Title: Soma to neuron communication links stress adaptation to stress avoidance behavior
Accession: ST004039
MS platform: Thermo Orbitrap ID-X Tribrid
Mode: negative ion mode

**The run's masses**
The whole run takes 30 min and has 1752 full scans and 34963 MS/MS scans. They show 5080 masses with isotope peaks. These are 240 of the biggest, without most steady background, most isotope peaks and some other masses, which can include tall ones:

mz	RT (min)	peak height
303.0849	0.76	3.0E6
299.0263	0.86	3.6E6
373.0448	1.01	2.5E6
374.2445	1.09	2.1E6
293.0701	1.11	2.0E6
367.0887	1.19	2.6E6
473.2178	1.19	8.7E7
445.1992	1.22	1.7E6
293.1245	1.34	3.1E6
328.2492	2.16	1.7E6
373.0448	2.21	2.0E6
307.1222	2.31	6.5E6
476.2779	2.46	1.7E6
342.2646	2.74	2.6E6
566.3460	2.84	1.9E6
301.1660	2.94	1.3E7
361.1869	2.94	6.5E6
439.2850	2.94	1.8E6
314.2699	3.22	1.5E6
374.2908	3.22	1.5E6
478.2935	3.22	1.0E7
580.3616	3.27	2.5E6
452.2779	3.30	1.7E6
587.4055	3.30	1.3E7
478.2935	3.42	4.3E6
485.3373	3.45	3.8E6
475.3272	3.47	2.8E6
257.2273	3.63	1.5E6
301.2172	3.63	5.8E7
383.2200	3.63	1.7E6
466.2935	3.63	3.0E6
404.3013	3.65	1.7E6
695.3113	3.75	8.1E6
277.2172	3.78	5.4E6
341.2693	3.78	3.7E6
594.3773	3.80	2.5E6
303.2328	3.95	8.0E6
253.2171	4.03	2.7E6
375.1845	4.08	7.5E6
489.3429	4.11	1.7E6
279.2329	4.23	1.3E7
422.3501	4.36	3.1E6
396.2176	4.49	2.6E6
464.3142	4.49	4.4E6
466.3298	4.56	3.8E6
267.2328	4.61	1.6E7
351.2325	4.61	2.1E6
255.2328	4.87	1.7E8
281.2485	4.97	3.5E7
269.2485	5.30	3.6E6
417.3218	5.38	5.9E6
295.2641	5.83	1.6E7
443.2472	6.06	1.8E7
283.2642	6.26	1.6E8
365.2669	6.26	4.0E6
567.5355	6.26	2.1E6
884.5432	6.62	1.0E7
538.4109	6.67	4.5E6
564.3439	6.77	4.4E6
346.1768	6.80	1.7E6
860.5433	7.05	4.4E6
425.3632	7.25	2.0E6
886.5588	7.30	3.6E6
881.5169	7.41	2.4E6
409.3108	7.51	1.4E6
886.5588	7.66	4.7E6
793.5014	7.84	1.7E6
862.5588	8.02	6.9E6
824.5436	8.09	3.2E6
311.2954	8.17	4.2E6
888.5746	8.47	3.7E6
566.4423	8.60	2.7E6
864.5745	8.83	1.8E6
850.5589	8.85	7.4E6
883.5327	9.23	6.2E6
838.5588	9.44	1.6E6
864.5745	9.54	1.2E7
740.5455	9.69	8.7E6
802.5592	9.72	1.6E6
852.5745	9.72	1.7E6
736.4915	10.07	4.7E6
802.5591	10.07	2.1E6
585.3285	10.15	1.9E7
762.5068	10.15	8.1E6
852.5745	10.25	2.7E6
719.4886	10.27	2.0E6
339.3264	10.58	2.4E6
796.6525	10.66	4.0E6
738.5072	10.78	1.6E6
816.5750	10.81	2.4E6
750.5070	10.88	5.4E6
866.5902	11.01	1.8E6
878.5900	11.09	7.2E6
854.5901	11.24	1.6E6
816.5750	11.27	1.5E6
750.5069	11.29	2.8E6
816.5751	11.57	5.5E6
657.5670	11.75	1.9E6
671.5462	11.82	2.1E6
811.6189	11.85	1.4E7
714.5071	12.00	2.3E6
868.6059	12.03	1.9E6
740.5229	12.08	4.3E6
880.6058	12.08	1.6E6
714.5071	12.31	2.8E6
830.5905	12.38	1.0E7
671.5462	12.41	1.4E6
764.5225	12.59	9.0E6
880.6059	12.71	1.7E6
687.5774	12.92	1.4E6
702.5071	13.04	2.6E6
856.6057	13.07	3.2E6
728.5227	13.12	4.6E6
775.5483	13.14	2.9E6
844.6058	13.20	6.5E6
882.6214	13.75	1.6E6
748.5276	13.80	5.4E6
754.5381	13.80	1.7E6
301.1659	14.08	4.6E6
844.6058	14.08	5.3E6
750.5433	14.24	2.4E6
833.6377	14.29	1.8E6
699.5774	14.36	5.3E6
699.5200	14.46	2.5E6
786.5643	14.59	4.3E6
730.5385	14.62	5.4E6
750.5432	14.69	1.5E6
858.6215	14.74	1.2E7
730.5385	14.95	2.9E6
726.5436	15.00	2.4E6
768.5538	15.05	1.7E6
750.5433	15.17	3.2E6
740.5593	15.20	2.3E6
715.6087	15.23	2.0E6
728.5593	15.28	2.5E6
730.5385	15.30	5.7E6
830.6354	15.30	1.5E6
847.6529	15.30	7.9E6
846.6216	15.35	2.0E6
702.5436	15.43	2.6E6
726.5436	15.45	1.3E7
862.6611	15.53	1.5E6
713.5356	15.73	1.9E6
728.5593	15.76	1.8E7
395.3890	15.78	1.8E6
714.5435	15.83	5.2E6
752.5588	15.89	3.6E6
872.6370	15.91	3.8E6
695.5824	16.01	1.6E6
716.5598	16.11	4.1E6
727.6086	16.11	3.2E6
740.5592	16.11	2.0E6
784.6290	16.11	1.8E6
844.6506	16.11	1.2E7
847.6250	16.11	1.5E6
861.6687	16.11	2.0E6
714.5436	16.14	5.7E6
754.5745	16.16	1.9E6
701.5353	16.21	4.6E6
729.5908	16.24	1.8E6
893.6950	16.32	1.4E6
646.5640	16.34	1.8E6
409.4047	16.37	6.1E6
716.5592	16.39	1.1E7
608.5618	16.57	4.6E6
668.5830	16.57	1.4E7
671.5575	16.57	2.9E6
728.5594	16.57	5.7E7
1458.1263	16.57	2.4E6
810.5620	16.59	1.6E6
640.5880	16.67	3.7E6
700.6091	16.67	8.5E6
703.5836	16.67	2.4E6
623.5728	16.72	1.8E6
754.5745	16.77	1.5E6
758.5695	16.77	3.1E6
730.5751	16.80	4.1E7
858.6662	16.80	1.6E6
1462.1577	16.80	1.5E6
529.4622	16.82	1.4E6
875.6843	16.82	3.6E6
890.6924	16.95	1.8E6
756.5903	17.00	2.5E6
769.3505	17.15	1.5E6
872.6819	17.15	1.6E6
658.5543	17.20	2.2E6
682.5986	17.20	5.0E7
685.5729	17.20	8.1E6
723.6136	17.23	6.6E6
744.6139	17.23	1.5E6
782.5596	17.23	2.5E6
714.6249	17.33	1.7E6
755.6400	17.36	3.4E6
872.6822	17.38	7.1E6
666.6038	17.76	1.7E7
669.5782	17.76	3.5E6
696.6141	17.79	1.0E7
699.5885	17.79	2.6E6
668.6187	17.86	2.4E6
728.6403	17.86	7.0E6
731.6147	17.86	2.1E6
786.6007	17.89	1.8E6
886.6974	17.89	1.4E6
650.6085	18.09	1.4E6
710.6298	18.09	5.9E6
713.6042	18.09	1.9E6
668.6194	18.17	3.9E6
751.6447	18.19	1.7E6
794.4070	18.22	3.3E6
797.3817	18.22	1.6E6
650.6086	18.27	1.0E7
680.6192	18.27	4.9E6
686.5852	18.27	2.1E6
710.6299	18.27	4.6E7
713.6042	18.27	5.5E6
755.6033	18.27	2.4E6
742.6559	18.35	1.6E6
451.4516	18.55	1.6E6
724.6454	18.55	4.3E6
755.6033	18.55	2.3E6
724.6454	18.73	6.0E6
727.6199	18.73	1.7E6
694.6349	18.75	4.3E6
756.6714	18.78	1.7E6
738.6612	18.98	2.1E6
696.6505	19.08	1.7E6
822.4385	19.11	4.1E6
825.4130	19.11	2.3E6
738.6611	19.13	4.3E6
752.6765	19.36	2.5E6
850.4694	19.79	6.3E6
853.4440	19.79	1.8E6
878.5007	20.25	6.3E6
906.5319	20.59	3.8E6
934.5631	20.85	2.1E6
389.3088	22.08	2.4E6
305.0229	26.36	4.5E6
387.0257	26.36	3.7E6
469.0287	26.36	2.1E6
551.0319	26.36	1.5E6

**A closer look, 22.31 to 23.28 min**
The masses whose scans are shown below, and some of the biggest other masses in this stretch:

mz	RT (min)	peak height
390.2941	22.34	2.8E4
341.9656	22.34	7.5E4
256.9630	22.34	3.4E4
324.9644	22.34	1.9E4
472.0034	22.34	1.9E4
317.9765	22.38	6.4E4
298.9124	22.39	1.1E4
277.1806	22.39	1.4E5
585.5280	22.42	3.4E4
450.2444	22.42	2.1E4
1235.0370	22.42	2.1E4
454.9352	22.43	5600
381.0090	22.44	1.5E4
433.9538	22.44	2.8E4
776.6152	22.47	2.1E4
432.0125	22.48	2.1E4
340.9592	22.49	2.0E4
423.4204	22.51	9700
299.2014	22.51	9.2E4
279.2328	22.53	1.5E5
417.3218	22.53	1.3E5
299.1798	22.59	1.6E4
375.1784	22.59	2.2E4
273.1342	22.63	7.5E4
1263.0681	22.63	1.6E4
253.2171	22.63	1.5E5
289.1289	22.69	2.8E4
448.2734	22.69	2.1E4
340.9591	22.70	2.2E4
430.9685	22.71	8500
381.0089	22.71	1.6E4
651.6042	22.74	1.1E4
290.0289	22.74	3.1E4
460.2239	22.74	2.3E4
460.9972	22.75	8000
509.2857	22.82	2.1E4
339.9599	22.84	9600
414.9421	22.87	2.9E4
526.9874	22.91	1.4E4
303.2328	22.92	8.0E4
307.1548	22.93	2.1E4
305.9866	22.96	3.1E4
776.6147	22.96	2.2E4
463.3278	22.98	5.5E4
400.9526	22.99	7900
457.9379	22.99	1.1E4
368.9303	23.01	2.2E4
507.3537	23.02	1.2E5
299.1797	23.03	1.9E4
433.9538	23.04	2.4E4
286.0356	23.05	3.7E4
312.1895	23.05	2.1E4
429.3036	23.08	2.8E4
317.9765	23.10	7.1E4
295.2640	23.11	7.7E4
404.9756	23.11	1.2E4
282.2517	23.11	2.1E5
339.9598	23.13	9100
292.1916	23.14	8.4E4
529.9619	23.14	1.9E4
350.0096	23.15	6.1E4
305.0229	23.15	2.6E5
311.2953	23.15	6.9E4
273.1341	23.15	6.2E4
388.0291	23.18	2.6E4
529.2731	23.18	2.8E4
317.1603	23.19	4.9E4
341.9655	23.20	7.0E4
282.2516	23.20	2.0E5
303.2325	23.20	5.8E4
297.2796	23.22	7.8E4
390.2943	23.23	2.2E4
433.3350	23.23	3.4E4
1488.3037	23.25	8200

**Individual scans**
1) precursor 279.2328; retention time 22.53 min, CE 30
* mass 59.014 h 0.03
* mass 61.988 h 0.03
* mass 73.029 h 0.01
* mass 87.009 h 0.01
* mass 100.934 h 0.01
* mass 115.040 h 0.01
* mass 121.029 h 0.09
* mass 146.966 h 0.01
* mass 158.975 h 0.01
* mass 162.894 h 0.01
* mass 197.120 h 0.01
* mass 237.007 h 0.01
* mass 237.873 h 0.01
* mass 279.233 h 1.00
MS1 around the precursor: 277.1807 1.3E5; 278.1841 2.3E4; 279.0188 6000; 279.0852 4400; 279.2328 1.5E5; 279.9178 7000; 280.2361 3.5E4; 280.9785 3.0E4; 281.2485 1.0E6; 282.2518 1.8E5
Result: Composition C18H31O2-; not identified further.

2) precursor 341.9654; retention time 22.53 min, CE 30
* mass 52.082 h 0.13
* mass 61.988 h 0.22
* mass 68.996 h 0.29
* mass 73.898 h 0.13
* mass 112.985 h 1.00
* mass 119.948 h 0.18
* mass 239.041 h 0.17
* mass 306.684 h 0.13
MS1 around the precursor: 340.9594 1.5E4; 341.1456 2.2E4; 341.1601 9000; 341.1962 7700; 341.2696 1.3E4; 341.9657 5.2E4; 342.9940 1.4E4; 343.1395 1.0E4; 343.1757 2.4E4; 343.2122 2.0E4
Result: Likely inorganic or metal-containing ion. This scan alone may not settle the call. Confidence 0.78.

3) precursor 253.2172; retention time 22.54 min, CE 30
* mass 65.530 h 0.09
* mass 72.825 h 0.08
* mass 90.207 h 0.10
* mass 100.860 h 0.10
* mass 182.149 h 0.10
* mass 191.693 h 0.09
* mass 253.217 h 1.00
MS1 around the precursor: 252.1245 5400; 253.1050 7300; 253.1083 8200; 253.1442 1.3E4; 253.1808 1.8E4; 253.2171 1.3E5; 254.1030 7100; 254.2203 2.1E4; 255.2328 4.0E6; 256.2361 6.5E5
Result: Tentative composition C16H29O2-. This scan alone may not settle the call.

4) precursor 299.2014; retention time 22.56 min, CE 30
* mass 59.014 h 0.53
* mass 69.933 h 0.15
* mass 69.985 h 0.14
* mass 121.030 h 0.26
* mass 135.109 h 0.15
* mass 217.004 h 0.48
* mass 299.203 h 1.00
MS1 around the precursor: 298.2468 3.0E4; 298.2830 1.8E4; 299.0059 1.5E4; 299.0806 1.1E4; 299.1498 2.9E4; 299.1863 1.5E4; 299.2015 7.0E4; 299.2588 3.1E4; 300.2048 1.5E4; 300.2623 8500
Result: Tentative composition C20H27O2-. This scan alone may not settle the call. The spectrum may be mixed.

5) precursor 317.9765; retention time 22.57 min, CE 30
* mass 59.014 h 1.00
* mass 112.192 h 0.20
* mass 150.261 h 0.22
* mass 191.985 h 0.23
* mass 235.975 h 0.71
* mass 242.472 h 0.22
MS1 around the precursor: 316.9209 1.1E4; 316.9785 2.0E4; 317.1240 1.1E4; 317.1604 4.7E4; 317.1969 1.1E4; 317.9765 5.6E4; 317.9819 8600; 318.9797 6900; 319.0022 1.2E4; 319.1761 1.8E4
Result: Reads as salt cluster ion (C6H11NO8PNaK-). This scan alone may not settle the call. Confidence 0.93.

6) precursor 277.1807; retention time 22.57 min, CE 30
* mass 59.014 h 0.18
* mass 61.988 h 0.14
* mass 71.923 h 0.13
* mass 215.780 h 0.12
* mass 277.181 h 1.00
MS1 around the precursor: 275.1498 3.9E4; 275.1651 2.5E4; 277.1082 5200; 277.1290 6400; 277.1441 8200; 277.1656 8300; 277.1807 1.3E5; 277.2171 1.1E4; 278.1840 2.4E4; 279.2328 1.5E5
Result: Composition C17H25O3-; not identified further.

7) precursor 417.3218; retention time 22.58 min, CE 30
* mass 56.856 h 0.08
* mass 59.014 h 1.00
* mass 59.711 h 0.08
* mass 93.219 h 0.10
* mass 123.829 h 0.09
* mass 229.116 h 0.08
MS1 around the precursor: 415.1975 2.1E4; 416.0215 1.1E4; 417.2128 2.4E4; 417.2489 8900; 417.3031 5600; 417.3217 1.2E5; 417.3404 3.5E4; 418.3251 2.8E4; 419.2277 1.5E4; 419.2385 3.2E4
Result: Composition C23H45O6-; not identified further. Confidence 0.94.
Annotated peaks:
  59.014 C2H3O2-

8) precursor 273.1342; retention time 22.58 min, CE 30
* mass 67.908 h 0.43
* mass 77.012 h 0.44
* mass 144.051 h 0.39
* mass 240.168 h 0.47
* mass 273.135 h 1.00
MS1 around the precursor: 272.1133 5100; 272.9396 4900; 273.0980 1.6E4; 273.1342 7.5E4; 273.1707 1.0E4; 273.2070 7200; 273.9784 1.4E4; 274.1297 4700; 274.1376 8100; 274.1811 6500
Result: Tentative composition C13H21O6-. This scan alone may not settle the call. Some main peaks are unassigned, so the spectrum may be mixed.

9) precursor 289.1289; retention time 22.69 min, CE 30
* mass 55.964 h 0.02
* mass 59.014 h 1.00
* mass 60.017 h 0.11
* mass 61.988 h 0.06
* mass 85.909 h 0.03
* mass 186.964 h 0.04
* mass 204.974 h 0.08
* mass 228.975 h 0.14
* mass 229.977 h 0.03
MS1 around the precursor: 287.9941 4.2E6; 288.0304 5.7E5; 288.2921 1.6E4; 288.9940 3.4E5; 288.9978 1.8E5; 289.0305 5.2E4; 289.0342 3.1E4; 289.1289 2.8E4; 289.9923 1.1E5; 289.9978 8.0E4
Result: Tentative composition C13H21O7-. The call may need more than this one scan. Confidence 0.74. The spectrum may be mixed.
Annotated peaks:
  59.014 C2H3O2-

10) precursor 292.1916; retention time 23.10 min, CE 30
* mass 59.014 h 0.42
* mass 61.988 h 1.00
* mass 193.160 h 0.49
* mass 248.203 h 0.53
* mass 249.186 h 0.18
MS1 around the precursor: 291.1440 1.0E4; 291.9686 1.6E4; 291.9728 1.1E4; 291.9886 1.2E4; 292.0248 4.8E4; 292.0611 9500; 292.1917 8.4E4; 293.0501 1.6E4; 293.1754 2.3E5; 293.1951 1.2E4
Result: Tentative composition C17H26NO3-. Another ion of the same compound would help confirm this. Confidence 0.77. The spectrum may be mixed.
Annotated peaks:
  59.014 C2H3O2-
  193.160 C13H21O- (C4H5NO2 lost)
  248.203 C16H26NO- (CO2 lost)
  249.186 C16H25O2- (HNCO lost)

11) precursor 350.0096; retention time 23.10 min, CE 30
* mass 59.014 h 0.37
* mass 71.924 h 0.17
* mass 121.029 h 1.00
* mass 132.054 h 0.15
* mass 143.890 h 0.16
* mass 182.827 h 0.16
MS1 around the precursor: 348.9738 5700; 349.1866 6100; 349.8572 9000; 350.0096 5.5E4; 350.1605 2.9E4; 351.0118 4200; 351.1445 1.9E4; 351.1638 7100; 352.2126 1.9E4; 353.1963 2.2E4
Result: Formula candidates: C15H10Cl2N3O3-, score 0.27. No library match.

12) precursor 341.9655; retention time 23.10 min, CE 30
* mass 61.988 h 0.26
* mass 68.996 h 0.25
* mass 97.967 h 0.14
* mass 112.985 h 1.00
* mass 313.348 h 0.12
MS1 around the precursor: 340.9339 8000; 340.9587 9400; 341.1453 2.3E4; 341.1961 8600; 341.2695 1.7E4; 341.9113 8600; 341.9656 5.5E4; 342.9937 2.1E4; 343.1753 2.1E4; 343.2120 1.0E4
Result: Likely inorganic or metal-containing ion. This scan alone may not settle the call. Confidence 0.78.

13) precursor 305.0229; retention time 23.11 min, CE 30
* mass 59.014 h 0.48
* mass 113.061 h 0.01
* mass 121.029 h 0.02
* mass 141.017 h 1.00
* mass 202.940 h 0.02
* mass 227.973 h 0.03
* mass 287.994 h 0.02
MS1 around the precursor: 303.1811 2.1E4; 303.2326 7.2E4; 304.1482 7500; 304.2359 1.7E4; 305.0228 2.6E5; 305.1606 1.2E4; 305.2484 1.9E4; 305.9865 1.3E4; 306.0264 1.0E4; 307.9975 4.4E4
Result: Reads as salt cluster ion (C8H12O8Na3-). Confidence 0.96.

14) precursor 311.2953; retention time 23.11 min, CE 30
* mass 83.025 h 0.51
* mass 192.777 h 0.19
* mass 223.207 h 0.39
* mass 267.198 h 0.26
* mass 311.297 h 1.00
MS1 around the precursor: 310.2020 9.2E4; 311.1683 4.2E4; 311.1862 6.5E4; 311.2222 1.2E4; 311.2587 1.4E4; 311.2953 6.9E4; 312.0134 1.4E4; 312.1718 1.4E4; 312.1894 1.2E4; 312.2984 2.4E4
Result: Tentative composition C20H39O2-. The spectrum may be mixed.

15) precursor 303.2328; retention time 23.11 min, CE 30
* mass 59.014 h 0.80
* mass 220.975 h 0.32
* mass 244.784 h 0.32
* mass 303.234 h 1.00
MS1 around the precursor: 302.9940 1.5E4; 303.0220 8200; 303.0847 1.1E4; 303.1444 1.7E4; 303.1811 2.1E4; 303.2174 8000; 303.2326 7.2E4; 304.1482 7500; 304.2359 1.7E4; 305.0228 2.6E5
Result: Composition C20H31O2-; not identified further. This scan alone may not settle the call. Confidence 0.92. The spectrum may be mixed.
Annotated peaks:
  59.014 C2H3O2-
  303.234 precursor

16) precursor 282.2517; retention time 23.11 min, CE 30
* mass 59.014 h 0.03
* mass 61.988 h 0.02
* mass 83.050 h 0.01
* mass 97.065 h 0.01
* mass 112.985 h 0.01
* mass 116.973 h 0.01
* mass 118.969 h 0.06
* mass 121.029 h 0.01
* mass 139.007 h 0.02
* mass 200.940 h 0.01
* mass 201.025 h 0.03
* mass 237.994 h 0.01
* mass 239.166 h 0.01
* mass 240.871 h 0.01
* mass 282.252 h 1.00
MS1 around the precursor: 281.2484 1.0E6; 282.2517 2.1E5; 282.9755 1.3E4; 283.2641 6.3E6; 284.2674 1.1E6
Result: Tentative composition C18H33O2-. What was isolated is the M+1 isotope of that ion.

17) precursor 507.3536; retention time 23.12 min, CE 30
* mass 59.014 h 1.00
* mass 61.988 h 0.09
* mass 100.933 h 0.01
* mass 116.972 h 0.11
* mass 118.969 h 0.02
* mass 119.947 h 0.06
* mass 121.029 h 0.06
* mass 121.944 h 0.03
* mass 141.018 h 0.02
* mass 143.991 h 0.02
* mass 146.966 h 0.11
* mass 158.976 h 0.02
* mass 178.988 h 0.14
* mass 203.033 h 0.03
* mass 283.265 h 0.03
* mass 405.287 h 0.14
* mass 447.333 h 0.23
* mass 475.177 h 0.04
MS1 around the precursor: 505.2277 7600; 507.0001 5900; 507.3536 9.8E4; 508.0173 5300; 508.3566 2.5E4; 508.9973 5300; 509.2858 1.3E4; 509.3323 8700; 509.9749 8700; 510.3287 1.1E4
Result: Mass differences fit C2H4O2 to 447.333. Formula: undetermined. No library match.

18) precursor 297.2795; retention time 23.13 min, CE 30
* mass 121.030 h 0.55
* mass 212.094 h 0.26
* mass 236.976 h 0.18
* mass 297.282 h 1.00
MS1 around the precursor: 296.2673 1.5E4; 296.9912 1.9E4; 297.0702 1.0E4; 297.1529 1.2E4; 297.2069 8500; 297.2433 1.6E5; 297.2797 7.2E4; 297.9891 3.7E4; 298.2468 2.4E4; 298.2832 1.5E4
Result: Tentative composition C19H37O2-. The spectrum may be mixed.

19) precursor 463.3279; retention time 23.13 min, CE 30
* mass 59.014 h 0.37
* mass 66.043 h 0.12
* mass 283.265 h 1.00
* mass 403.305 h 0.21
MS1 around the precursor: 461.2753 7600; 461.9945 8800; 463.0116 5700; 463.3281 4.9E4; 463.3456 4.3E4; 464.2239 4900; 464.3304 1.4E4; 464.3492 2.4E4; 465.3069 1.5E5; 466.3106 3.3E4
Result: Tentative composition C24H47O8-. Another ion of the same compound would help confirm this.

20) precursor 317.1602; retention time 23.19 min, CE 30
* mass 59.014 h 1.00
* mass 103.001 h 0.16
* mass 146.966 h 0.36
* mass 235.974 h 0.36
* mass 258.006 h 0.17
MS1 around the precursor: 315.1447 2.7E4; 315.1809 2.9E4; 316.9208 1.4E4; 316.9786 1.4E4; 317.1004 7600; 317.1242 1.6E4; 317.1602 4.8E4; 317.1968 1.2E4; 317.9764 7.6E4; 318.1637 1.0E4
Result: Tentative composition C15H25O7-. Another ion of the same compound would help confirm this. Some main peaks are unassigned, so the spectrum may be mixed. The spectrum may be mixed.

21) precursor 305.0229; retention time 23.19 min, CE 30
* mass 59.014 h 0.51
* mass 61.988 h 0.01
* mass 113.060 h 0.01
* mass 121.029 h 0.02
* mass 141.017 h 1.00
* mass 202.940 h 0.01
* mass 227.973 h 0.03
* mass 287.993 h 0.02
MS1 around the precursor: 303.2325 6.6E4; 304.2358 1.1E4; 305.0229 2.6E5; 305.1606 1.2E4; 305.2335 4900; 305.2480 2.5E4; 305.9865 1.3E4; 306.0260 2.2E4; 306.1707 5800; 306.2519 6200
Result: Reads as salt cluster ion (C8H12O8Na3-). Confidence 0.97.

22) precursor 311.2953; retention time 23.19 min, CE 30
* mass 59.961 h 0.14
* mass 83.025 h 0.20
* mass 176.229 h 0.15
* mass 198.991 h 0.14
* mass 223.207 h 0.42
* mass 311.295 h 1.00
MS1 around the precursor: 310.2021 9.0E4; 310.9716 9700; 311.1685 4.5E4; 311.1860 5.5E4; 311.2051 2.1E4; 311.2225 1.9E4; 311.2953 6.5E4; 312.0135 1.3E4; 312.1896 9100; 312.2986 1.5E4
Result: Tentative composition C20H39O2-. The spectrum may be mixed.

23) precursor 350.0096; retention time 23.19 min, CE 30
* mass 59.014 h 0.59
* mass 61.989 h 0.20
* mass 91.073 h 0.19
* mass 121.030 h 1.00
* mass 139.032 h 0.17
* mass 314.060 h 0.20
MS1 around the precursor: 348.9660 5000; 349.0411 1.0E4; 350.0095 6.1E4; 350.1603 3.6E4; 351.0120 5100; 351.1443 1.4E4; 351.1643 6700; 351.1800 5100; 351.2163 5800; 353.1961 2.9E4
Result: Formula candidates: C15H10Cl2N3O3-, score 0.08. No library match.

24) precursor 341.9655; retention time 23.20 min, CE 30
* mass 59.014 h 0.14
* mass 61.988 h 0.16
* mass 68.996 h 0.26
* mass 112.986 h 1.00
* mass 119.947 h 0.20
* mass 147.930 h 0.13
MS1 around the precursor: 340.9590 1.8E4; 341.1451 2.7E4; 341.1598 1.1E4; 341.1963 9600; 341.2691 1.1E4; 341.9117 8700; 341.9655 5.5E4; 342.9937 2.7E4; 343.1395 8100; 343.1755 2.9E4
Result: Likely inorganic or metal-containing ion. This scan alone may not settle the call. Confidence 0.78.

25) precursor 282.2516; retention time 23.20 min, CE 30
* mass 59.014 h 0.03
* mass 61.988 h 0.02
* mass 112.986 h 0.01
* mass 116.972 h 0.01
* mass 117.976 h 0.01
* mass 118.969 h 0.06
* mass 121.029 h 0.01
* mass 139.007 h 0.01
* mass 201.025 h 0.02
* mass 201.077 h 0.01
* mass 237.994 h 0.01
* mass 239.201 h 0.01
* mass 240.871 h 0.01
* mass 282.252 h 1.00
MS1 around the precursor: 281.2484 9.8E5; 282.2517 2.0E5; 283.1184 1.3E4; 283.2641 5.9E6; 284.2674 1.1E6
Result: Tentative composition C18H33O2-. What was isolated is the M+1 isotope of that ion.

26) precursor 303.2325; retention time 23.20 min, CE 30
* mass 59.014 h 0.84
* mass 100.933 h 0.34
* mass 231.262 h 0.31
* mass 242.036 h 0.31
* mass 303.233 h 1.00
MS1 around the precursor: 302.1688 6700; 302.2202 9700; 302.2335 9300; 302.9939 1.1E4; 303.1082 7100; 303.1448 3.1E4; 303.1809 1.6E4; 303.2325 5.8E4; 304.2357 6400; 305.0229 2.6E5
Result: Composition C20H31O2-; not identified further. This scan alone may not settle the call. The spectrum may be mixed.

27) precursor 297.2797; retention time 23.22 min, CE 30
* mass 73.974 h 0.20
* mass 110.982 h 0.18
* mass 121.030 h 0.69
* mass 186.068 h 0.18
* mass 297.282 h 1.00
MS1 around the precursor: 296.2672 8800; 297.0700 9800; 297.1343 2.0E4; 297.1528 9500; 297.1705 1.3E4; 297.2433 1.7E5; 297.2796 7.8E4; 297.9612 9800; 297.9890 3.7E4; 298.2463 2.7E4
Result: Tentative composition C19H37O2-. The spectrum may be mixed.

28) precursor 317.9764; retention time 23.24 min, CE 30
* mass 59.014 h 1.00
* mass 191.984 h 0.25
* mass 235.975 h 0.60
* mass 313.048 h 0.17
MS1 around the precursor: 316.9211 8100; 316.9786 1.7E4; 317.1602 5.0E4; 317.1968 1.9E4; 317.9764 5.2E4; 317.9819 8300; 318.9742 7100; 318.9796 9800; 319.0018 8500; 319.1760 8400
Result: Reads as salt cluster ion (C6H11NO8PNaK-). This scan alone may not settle the call. Confidence 0.93.

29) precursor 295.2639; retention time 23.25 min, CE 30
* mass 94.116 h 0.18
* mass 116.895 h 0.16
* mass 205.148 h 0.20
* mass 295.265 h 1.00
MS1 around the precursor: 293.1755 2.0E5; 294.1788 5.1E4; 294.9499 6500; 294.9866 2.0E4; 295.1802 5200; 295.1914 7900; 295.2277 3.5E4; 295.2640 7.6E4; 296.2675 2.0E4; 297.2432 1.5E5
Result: Tentative composition C19H35O2-. This scan alone may not settle the call.

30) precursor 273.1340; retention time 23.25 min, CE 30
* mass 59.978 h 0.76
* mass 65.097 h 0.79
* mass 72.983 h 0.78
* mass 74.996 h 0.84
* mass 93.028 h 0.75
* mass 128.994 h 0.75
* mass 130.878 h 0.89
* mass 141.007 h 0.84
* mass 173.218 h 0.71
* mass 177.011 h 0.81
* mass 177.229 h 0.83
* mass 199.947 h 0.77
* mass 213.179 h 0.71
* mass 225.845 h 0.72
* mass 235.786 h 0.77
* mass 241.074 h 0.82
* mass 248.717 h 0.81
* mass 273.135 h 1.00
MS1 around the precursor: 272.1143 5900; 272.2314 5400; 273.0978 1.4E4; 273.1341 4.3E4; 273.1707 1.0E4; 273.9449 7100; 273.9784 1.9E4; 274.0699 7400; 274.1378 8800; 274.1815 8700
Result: Tentative composition C13H21O6-. This scan alone may not settle the call. Some main peaks are unassigned, so the spectrum may be mixed.

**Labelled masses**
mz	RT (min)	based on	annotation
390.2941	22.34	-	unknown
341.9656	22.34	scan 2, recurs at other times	probably an inorganic or metal-containing ion (perhaps background, or a peak's tail)
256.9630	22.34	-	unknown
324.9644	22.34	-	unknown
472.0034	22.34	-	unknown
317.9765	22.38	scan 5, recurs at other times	probably a salt cluster ion (perhaps background, or a peak's tail)
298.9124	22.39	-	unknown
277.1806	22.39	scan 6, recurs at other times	probably C17H25O3- (perhaps background, or a peak's tail)
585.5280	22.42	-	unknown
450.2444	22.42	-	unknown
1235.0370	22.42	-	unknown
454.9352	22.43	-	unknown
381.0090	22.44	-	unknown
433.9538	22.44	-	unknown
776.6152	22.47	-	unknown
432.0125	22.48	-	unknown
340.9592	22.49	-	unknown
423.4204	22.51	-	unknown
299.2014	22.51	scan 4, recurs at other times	tentatively C20H27O2- (the spectrum may be mixed) (perhaps background, or a peak's tail)
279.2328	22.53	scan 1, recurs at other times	probably C18H31O2- (perhaps background, or a peak's tail)
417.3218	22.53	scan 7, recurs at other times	C23H45O6- (perhaps background, or a peak's tail)
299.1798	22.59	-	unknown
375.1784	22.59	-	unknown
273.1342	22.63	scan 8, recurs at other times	tentatively C13H21O6- (the spectrum may be mixed) (perhaps background, or a peak's tail)
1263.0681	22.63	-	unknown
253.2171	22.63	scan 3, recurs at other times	tentatively C16H29O2- (perhaps background, or a peak's tail)
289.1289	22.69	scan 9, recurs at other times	tentatively C13H21O7- (the spectrum may be mixed) (perhaps background, or a peak's tail)
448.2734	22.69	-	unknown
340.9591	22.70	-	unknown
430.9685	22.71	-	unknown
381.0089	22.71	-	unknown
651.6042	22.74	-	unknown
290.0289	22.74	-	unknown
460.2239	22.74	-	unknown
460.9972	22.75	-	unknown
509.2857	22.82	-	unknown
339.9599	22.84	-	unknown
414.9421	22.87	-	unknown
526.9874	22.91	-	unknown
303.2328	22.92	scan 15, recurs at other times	probably C20H31O2- (the spectrum may be mixed) (perhaps background, or a peak's tail)
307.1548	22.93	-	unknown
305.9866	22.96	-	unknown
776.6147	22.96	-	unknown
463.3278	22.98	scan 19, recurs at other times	tentatively C24H47O8- (perhaps background, or a peak's tail)
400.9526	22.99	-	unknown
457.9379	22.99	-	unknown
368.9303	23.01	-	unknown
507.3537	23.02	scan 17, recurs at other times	unknown (perhaps background, or a peak's tail)
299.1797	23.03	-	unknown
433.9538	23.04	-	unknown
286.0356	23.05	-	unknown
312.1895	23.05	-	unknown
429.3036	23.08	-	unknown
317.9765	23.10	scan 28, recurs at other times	probably a salt cluster ion (perhaps background, or a peak's tail)
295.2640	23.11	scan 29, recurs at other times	tentatively C19H35O2- (perhaps background, or a peak's tail)
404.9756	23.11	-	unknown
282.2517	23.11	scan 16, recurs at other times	perhaps an isotope peak of C18H33O2- (perhaps background, or a peak's tail)
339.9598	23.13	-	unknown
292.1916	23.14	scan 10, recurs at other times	tentatively C17H26NO3- (the spectrum may be mixed) (perhaps background, or a peak's tail)
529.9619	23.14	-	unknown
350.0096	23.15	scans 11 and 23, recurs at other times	unknown (perhaps background, or a peak's tail)
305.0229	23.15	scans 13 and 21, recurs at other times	probably a salt cluster ion (perhaps background, or a peak's tail)
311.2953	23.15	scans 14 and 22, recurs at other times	tentatively C20H39O2- (the spectrum may be mixed) (perhaps background, or a peak's tail)
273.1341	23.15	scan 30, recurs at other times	tentatively C13H21O6- (the spectrum may be mixed) (perhaps background, or a peak's tail)
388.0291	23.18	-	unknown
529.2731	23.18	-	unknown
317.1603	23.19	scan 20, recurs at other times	tentatively C15H25O7- (the spectrum may be mixed) (perhaps background, or a peak's tail)
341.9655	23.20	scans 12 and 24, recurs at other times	probably an inorganic or metal-containing ion (perhaps background, or a peak's tail)
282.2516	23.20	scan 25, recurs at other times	perhaps an isotope peak of C18H33O2- (perhaps background, or a peak's tail)
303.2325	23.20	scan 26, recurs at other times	probably C20H31O2- (the spectrum may be mixed) (perhaps background, or a peak's tail)
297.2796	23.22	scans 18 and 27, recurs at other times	tentatively C19H37O2- (the spectrum may be mixed) (perhaps background, or a peak's tail)
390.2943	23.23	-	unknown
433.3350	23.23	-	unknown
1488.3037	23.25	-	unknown